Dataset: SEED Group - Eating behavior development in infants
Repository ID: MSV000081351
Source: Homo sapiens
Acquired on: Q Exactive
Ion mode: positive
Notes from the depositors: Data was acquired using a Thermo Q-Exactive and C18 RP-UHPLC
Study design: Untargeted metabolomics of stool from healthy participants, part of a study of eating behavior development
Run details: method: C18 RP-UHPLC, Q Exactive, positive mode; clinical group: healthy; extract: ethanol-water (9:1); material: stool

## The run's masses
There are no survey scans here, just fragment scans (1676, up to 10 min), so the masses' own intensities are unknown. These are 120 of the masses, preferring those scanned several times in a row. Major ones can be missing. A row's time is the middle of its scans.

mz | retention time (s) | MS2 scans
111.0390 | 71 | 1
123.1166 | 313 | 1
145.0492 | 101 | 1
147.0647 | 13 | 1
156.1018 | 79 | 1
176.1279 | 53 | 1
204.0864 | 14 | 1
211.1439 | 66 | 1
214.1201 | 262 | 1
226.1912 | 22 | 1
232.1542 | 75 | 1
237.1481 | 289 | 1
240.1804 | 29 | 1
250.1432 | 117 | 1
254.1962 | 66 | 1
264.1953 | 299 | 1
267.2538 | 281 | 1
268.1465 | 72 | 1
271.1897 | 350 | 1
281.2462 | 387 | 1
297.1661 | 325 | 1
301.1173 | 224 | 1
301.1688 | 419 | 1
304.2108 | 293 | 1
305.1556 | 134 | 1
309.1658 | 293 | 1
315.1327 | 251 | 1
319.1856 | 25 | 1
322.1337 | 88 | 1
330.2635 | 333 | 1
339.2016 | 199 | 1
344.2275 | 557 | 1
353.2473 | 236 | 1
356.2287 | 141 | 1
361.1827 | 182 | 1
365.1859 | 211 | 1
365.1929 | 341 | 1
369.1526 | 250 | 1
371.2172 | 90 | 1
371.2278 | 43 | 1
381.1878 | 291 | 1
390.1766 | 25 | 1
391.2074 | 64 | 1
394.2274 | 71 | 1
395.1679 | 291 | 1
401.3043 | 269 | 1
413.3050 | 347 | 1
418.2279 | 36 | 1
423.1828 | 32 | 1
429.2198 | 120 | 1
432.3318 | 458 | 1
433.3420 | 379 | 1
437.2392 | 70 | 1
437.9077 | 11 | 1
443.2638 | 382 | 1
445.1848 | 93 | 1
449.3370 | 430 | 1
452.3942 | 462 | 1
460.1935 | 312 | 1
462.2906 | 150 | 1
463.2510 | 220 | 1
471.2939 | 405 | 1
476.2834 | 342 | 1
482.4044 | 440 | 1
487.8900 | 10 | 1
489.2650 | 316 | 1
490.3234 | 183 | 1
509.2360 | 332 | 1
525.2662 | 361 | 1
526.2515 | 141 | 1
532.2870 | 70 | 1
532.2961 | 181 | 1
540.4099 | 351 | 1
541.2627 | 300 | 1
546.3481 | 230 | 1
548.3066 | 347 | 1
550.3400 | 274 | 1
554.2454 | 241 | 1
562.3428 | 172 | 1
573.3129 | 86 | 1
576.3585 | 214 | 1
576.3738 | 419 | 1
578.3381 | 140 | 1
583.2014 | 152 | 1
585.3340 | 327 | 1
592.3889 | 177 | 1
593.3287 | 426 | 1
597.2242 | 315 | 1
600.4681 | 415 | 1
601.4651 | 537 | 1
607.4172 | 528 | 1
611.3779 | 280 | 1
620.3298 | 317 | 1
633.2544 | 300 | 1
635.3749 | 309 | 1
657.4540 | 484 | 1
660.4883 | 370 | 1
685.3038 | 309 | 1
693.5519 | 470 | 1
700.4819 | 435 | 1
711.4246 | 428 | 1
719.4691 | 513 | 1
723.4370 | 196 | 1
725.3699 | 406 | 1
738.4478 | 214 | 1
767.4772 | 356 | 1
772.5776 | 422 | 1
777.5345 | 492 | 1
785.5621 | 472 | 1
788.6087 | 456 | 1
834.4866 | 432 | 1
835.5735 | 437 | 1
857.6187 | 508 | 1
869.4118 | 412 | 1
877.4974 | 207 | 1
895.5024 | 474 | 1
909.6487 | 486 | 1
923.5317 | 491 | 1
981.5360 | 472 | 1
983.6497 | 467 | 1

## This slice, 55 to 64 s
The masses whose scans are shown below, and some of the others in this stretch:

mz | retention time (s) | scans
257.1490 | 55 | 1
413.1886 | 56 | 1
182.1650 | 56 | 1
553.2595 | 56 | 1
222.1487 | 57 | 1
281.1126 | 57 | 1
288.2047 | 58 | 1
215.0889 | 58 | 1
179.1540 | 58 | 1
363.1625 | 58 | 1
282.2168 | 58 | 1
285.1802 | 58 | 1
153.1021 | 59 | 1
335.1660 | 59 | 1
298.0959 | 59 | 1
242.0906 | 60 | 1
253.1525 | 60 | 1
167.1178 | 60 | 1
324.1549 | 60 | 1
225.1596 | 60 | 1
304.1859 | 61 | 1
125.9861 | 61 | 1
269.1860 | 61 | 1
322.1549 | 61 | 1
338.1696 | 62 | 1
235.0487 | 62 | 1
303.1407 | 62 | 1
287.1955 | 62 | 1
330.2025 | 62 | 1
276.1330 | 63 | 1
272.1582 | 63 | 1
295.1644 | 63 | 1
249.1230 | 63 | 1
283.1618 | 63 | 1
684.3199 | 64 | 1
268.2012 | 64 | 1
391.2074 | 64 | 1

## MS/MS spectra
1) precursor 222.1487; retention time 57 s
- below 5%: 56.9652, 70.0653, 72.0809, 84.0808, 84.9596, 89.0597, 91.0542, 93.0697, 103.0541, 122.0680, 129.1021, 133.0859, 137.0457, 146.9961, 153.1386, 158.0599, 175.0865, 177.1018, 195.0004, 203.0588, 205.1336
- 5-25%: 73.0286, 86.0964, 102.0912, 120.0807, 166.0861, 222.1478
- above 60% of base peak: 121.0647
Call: Composition C13H20NO2+; not identified further.
Fragment ions: 222.1478 C13H20NO2+ (precursor); 166.0861 C9H12NO2+; 121.0647 C8H9O+; 120.0807 C8H10N+; 102.0912 C5H12NO+; 86.0964 C5H12N+; 73.0286 C3H5O2+

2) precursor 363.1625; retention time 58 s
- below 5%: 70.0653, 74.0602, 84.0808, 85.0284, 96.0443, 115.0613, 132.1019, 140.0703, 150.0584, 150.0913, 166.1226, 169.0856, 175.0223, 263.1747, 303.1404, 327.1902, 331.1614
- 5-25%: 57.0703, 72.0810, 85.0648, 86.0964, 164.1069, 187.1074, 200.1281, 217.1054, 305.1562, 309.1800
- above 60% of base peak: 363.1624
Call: Losses from the precursor: C6H10O4 to 217.1054. By mass alone: 166.1226 C10H16NO+, 164.1069 C10H14NO+, 150.0913 C9H12NO+, 132.1019 C6H14NO2+, 96.0443 C5H6NO+, 86.0964 C5H12N+, 85.0648 C5H9O+, 85.0284 C4H5O2+, 84.0808 C5H10N+, 74.0602 C3H8NO+, 72.0810 C4H10N+, 70.0653 C4H8N+, 57.0703 C4H9+. Possible markers: 86.0964 (leucine or isoleucine immonium), 84.0808 (lysine or pipecolate immonium). No confident formula. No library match.

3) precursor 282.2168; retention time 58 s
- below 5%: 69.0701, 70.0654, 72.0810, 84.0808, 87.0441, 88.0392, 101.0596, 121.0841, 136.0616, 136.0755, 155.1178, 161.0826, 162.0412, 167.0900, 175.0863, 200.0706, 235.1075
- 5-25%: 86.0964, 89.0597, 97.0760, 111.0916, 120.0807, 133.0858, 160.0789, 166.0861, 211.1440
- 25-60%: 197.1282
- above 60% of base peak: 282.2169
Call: Ion C15H28N3O2+, likely [M+H]+ of C15H27N3O2; structure open. This scan alone may not settle the call.
Fragment ions: 282.2169 C15H28N3O2+ (precursor); 211.1440 C11H19N2O2+; 197.1282 C10H17N2O2+; 166.0861 C9H12NO2+; 155.1178 C8H15N2O+; 136.0755 C8H10NO+; 120.0807 C8H10N+; 111.0916 C6H11N2+; 101.0596 C5H9O2+; 97.0760 C5H9N2+; 88.0392 C3H6NO2+; 87.0441 C4H7O2+; 86.0964 C5H12N+; 84.0808 C5H10N+; 72.0810 C4H10N+; 70.0654 C4H8N+; 69.0701 C5H9+

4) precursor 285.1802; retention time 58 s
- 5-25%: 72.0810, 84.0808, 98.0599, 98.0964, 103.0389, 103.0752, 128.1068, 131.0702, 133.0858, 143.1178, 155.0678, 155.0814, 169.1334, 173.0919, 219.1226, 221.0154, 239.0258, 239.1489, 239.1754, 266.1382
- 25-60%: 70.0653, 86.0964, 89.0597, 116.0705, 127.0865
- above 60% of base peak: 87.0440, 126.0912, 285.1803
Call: Ion C14H25N2O4+, likely [M+H]+ of C14H24N2O4; structure open.
Fragment ions: 285.1803 C14H25N2O4+ (precursor); 239.1754 C13H23N2O2+; 173.0919 C7H13N2O3+; 169.1334 C9H17N2O+; 155.0814 C7H11N2O2+; 143.1178 C7H15N2O+; 131.0702 C6H11O3+; 128.1068 C7H14NO+; 127.0865 C6H11N2O+; 126.0912 C7H12NO+; 116.0705 C5H10NO2+; 103.0752 C5H11O2+; 103.0389 C4H7O3+; 98.0964 C6H12N+; 98.0599 C5H8NO+; 87.0440 C4H7O2+; 86.0964 C5H12N+; 84.0808 C5H10N+; 72.0810 C4H10N+; 70.0653 C4H8N+

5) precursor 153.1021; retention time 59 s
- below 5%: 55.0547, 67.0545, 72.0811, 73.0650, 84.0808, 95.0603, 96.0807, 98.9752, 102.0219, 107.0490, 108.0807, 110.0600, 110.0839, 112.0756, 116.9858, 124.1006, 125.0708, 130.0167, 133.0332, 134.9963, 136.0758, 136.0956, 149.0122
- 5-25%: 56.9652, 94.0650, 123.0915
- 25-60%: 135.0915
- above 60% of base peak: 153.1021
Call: Ion C8H13N2O+, likely [M+H]+ of C8H12N2O; structure open.
Fragment ions: 153.1021 C8H13N2O+ (precursor); 136.0758 C8H10NO+; 135.0915 C8H11N2+; 123.0915 C7H11N2+; 112.0756 C6H10NO+; 110.0600 C6H8NO+; 108.0807 C7H10N+; 94.0650 C6H8N+; 84.0808 C5H10N+; 73.0650 C4H9O+; 55.0547 C4H7+

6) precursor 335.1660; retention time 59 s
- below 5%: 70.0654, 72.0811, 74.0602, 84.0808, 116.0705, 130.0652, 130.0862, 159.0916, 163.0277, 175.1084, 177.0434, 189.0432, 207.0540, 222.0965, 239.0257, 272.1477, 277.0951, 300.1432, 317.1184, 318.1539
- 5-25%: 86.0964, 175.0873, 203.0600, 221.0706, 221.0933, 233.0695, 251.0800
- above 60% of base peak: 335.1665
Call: By mass alone: 130.0862 C6H12NO2+, 130.0652 C9H8N+, 116.0705 C5H10NO2+, 86.0964 C5H12N+, 84.0808 C5H10N+, 74.0602 C3H8NO+, 72.0811 C4H10N+, 70.0654 C4H8N+. Possible markers: 130.0652 (indole methylene), 86.0964 (leucine or isoleucine immonium), 84.0808 (lysine or pipecolate immonium). No confident formula. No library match.

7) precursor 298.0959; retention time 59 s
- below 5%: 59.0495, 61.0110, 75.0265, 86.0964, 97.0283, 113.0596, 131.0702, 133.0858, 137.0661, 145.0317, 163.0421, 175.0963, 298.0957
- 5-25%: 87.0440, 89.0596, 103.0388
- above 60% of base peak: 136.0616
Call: Tentative: 5'-methylthioadenosine (C11H15N5O3S, [M+H]+), CSCC1OC(n2cnc3c(N)ncnc32)C(O)C1O, or a close isomer.
Fragment ions: 298.0957 C11H16N5O3S+ (precursor); 163.0421 C6H11O3S+; 145.0317 C6H9O2S+; 136.0616 C5H6N5+; 97.0283 C5H5O2+; 75.0265 C3H7S+; 61.0110 C2H5S+

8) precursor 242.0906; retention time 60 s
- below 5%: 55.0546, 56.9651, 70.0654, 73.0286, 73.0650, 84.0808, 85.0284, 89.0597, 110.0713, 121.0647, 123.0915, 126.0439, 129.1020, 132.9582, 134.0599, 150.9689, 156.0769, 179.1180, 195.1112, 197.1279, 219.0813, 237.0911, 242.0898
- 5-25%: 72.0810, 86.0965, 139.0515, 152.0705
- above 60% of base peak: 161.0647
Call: By mass alone: 152.0705 C8H10NO2+, 86.0965 C5H12N+, 72.0810 C4H10N+. No confident formula. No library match.

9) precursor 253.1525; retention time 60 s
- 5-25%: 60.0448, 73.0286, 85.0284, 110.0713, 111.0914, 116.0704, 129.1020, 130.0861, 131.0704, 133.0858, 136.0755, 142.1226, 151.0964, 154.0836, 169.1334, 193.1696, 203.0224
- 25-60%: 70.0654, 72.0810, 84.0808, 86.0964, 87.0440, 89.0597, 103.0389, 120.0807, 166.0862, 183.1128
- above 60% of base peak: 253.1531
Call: Tentative composition C11H22N2NaO3+. This scan alone may not settle the call.
Fragment ions: 253.1531 C11H22N2NaO3+ (precursor); 183.1128 C9H15N2O2+; 169.1334 C9H17N2O+; 166.0862 C9H12NO2+; 154.0836 C6H13NNaO2+; 142.1226 C8H16NO+; 136.0755 C8H10NO+; 131.0704 C6H11O3+; 130.0861 C6H12NO2+; 129.1020 C6H13N2O+; 120.0807 C8H10N+; 116.0704 C5H10NO2+; 111.0914 C6H11N2+; 103.0389 C4H7O3+; 87.0440 C4H7O2+; 86.0964 C5H12N+; 85.0284 C4H5O2+; 84.0808 C5H10N+; 73.0286 C3H5O2+; 72.0810 C4H10N+; 70.0654 C4H8N+; 60.0448 C2H6NO+

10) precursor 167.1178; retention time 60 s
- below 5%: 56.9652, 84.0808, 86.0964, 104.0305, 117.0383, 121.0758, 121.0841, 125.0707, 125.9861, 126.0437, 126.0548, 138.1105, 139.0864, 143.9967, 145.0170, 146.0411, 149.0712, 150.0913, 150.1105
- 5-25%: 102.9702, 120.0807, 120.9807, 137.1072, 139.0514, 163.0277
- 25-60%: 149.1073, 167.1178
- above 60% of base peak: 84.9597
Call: Composition C9H15N2O+; not identified further. Much of the strong signal is not assigned to this ion.

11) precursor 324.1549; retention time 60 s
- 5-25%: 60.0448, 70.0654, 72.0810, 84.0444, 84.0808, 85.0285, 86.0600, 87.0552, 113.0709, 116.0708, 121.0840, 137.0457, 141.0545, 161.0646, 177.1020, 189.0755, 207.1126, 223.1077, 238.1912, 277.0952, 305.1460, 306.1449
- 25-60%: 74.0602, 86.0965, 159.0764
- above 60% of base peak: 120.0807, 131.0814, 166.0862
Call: [M+H]+ of C15H21N3O5; probably Ala-Ser-Phe, CC(N)C(=O)NC(CO)C(=O)NC(Cc1ccccc1)C(=O)O or a near isomer. Class: Polypeptides.
Fragment ions: 306.1449 C15H20N3O4+; 223.1077 C11H15N2O3+; 207.1126 C11H15N2O2+; 189.0755 C8H13O5+; 177.1020 C10H13N2O+; 166.0862 C9H12NO2+; 159.0764 C6H11N2O3+; 141.0545 C7H9O3+; 131.0814 C5H11N2O2+; 120.0807 C8H10N+; 116.0708 C5H10NO2+; 113.0709 C5H9N2O+; 87.0552 C3H7N2O+; 86.0965 C5H12N+; 86.0600 C4H8NO+; 85.0285 C4H5O2+; 84.0808 C5H10N+; 84.0444 C4H6NO+; 74.0602 C3H8NO+; 72.0810 C4H10N+; 70.0654 C4H8N+; 60.0448 C2H6NO+

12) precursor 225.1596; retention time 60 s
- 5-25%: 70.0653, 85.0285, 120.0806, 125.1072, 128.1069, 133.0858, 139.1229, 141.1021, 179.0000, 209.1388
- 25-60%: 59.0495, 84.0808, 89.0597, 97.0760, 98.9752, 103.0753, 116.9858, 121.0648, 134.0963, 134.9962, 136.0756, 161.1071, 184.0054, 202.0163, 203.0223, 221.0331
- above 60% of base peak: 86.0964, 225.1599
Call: Tentative composition C12H21N2O2+.
Fragment ions: 225.1599 C12H21N2O2+ (precursor); 161.1071 C10H13N2+; 141.1021 C7H13N2O+; 139.1229 C8H15N2+; 136.0756 C8H10NO+; 134.0963 C9H12N+; 128.1069 C7H14NO+; 125.1072 C7H13N2+; 121.0648 C8H9O+; 120.0806 C8H10N+; 103.0753 C5H11O2+; 97.0760 C5H9N2+; 86.0964 C5H12N+; 85.0285 C4H5O2+; 84.0808 C5H10N+; 70.0653 C4H8N+; 59.0495 C3H7O+

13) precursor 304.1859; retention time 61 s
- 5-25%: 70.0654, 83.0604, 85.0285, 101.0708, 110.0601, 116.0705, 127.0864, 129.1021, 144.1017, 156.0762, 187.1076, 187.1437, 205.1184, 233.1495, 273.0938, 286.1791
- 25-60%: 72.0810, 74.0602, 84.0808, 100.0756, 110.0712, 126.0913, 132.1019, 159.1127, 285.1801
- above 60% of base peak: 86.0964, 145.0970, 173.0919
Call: Ion C13H26N3O5+, likely [M+H]+ of C13H25N3O5; structure open.
Structure candidates for C13H25N3O5 [M+H]+, most likely first: Thr-Ala-Ile, CCC(C)C(NC(=O)C(C)NC(=O)C(N)C(C)O)C(=O)O: 0.26; Thr-Ala-Leu, CC(C)CC(NC(=O)C(C)NC(=O)C(N)C(C)O)C(=O)O: 0.09; other: 0.65
Fragment ions: 233.1495 C10H21N2O4+; 205.1184 C8H17N2O4+; 187.1437 C9H19N2O2+; 187.1076 C8H15N2O3+; 173.0919 C7H13N2O3+; 159.1127 C7H15N2O2+; 156.0762 C6H10N3O2+; 145.0970 C6H13N2O2+; 144.1017 C7H14NO2+; 132.1019 C6H14NO2+; 129.1021 C6H13N2O+; 127.0864 C6H11N2O+; 126.0913 C7H12NO+; 116.0705 C5H10NO2+; 110.0712 C5H8N3+; 110.0601 C6H8NO+; 101.0708 C4H9N2O+; 100.0756 C5H10NO+; 86.0964 C5H12N+; 85.0285 C4H5O2+; 84.0808 C5H10N+; 83.0604 C4H7N2+; 74.0602 C3H8NO+; 72.0810 C4H10N+; 70.0654 C4H8N+

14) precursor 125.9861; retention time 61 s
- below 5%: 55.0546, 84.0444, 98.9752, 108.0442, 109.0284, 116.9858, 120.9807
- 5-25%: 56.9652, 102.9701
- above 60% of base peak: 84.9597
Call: Probably not a sample metabolite as such: calcium adduct ion, CaC3H4NO2+.

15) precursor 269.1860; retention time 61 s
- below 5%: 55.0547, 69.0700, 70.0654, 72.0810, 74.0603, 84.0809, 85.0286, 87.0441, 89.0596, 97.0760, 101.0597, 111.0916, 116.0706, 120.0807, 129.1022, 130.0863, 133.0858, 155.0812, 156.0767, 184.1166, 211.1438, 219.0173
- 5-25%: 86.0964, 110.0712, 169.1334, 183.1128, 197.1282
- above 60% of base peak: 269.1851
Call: Tentative composition C14H25N2O3+. Another ion of the same compound would help confirm this.
Fragment ions: 269.1851 C14H25N2O3+ (precursor); 211.1438 C11H19N2O2+; 197.1282 C10H17N2O2+; 183.1128 C9H15N2O2+; 169.1334 C9H17N2O+; 155.0812 C7H11N2O2+; 130.0863 C6H12NO2+; 129.1022 C6H13N2O+; 120.0807 C8H10N+; 116.0706 C5H10NO2+; 111.0916 C6H11N2+; 101.0597 C5H9O2+; 97.0760 C5H9N2+; 87.0441 C4H7O2+; 86.0964 C5H12N+; 85.0286 C4H5O2+; 84.0809 C5H10N+; 74.0603 C3H8NO+; 72.0810 C4H10N+; 70.0654 C4H8N+; 69.0700 C5H9+; 55.0547 C4H7+

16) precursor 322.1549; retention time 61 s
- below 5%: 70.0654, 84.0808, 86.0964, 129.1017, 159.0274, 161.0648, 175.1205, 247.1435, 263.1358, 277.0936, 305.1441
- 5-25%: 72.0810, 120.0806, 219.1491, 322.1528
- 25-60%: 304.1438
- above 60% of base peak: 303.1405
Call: By mass alone: 120.0806 C8H10N+, 72.0810 C4H10N+. Possible markers: 120.0806 (phenylalanine immonium). No confident formula. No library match.

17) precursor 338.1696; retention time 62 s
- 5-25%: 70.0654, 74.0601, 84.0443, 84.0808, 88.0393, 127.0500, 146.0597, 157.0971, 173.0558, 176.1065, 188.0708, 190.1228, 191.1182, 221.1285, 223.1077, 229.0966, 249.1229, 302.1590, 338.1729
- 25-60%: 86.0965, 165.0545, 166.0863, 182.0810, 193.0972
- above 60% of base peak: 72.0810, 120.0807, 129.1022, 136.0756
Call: Ion C16H24N3O5+, likely [M+H]+ of C16H23N3O5; structure open.
Fragment ions: 338.1729 C16H24N3O5+ (precursor); 249.1229 C13H17N2O3+; 229.0966 C13H13N2O2+; 223.1077 C11H15N2O3+; 221.1285 C12H17N2O2+; 193.0972 C10H13N2O2+; 191.1182 C11H15N2O+; 190.1228 C12H16NO+; 188.0708 C11H10NO2+; 182.0810 C9H12NO3+; 176.1065 C11H14NO+; 173.0558 C6H9N2O4+; 166.0863 C9H12NO2+; 165.0545 C9H9O3+; 157.0971 C7H13N2O2+; 146.0597 C9H8NO+; 136.0756 C8H10NO+; 129.1022 C6H13N2O+; 127.0500 C5H7N2O2+; 120.0807 C8H10N+; 88.0393 C3H6NO2+; 86.0965 C5H12N+; 84.0808 C5H10N+; 84.0443 C4H6NO+; 74.0601 C3H8NO+; 72.0810 C4H10N+; 70.0654 C4H8N+

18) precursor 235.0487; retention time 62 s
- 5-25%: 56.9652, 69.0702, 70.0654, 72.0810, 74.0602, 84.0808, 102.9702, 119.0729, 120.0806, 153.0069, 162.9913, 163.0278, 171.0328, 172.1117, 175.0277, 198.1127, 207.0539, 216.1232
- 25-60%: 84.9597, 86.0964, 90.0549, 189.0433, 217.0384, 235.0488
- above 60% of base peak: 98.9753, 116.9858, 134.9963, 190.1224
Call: Probably not a sample metabolite as such: calcium adduct ion, CaC7H15O6+.

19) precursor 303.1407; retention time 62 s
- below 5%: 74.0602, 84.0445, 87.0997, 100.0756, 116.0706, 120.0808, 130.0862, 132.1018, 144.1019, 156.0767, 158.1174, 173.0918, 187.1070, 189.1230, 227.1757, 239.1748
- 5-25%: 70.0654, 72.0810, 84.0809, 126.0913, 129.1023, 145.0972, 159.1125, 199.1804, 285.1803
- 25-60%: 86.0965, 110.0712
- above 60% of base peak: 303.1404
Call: Formula candidates: C10H19N6O5+ 0.74. If right, neutral C10H18N6O5, [M+H]+. Assuming C10H19N6O5+: assigned ions: 189.1230 C8H17N2O3+, 187.1070 C8H15N2O3+, 173.0918 C7H13N2O3+, 159.1125 C7H15N2O2+, 156.0767 C6H10N3O2+, 145.0972 C6H13N2O2+, 144.1019 C7H14NO2+, 132.1018 C6H14NO2+, 130.0862 C6H12NO2+, 129.1023 C6H13N2O+, 126.0913 C7H12NO+, 116.0706 C5H10NO2+, 110.0712 C5H8N3+, 100.0756 C5H10NO+, 86.0965 C5H12N+, 84.0809 C5H10N+, 84.0445 C4H6NO+, 74.0602 C3H8NO+, 72.0810 C4H10N+, 70.0654 C4H8N+. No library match.

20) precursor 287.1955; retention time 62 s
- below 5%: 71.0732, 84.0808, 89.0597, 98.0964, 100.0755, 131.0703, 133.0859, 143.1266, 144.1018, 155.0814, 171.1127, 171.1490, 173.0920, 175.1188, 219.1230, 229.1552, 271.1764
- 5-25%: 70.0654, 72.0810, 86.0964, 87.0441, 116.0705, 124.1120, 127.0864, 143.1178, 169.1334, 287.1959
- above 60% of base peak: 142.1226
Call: Ion C14H27N2O4+, likely [M+H]+ of C14H26N2O4; structure open.
Fragment ions: 287.1959 C14H27N2O4+ (precursor); 173.0920 C7H13N2O3+; 169.1334 C9H17N2O+; 143.1178 C7H15N2O+; 142.1226 C8H16NO+; 127.0864 C6H11N2O+; 124.1120 C8H14N+; 116.0705 C5H10NO2+; 98.0964 C6H12N+; 87.0441 C4H7O2+; 86.0964 C5H12N+; 72.0810 C4H10N+; 70.0654 C4H8N+

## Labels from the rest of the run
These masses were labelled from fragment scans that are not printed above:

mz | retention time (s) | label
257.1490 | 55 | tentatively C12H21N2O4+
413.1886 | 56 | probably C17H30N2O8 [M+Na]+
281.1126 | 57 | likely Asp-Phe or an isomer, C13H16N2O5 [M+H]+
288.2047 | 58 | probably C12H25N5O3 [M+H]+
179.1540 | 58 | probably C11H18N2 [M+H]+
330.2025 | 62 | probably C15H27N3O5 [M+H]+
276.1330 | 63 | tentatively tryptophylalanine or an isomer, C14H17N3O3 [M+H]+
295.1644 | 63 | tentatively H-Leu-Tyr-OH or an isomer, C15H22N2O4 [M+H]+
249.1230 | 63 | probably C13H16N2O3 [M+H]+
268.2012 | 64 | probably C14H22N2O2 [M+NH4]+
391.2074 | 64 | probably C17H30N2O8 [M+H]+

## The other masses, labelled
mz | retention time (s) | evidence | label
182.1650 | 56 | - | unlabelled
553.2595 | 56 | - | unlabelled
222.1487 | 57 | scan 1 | C13H20NO2+
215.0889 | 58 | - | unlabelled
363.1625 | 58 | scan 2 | unlabelled
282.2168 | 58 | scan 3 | probably C15H27N3O2 [M+H]+
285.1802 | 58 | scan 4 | probably C14H24N2O4 [M+H]+
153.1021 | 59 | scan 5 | probably C8H12N2O [M+H]+
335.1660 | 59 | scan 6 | unlabelled
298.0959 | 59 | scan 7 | tentatively 5'-methylthioadenosine or an isomer, C11H15N5O3S [M+H]+
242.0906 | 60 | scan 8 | unlabelled
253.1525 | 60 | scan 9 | tentatively C11H22N2NaO3+
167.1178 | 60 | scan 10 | probably C9H15N2O+ (the spectrum may be mixed)
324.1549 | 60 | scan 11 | likely Ala-Ser-Phe or an isomer, C15H21N3O5 [M+H]+
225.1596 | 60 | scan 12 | tentatively C12H21N2O2+
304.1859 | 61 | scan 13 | probably C13H25N3O5 [M+H]+
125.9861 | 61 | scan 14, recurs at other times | probably a calcium adduct ion (perhaps background, or a peak's tail)
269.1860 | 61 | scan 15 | tentatively C14H25N2O3+
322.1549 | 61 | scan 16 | unlabelled
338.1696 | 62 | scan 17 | probably C16H23N3O5 [M+H]+
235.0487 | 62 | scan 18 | probably a calcium adduct ion
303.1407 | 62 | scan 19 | unlabelled
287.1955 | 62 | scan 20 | probably C14H26N2O4 [M+H]+
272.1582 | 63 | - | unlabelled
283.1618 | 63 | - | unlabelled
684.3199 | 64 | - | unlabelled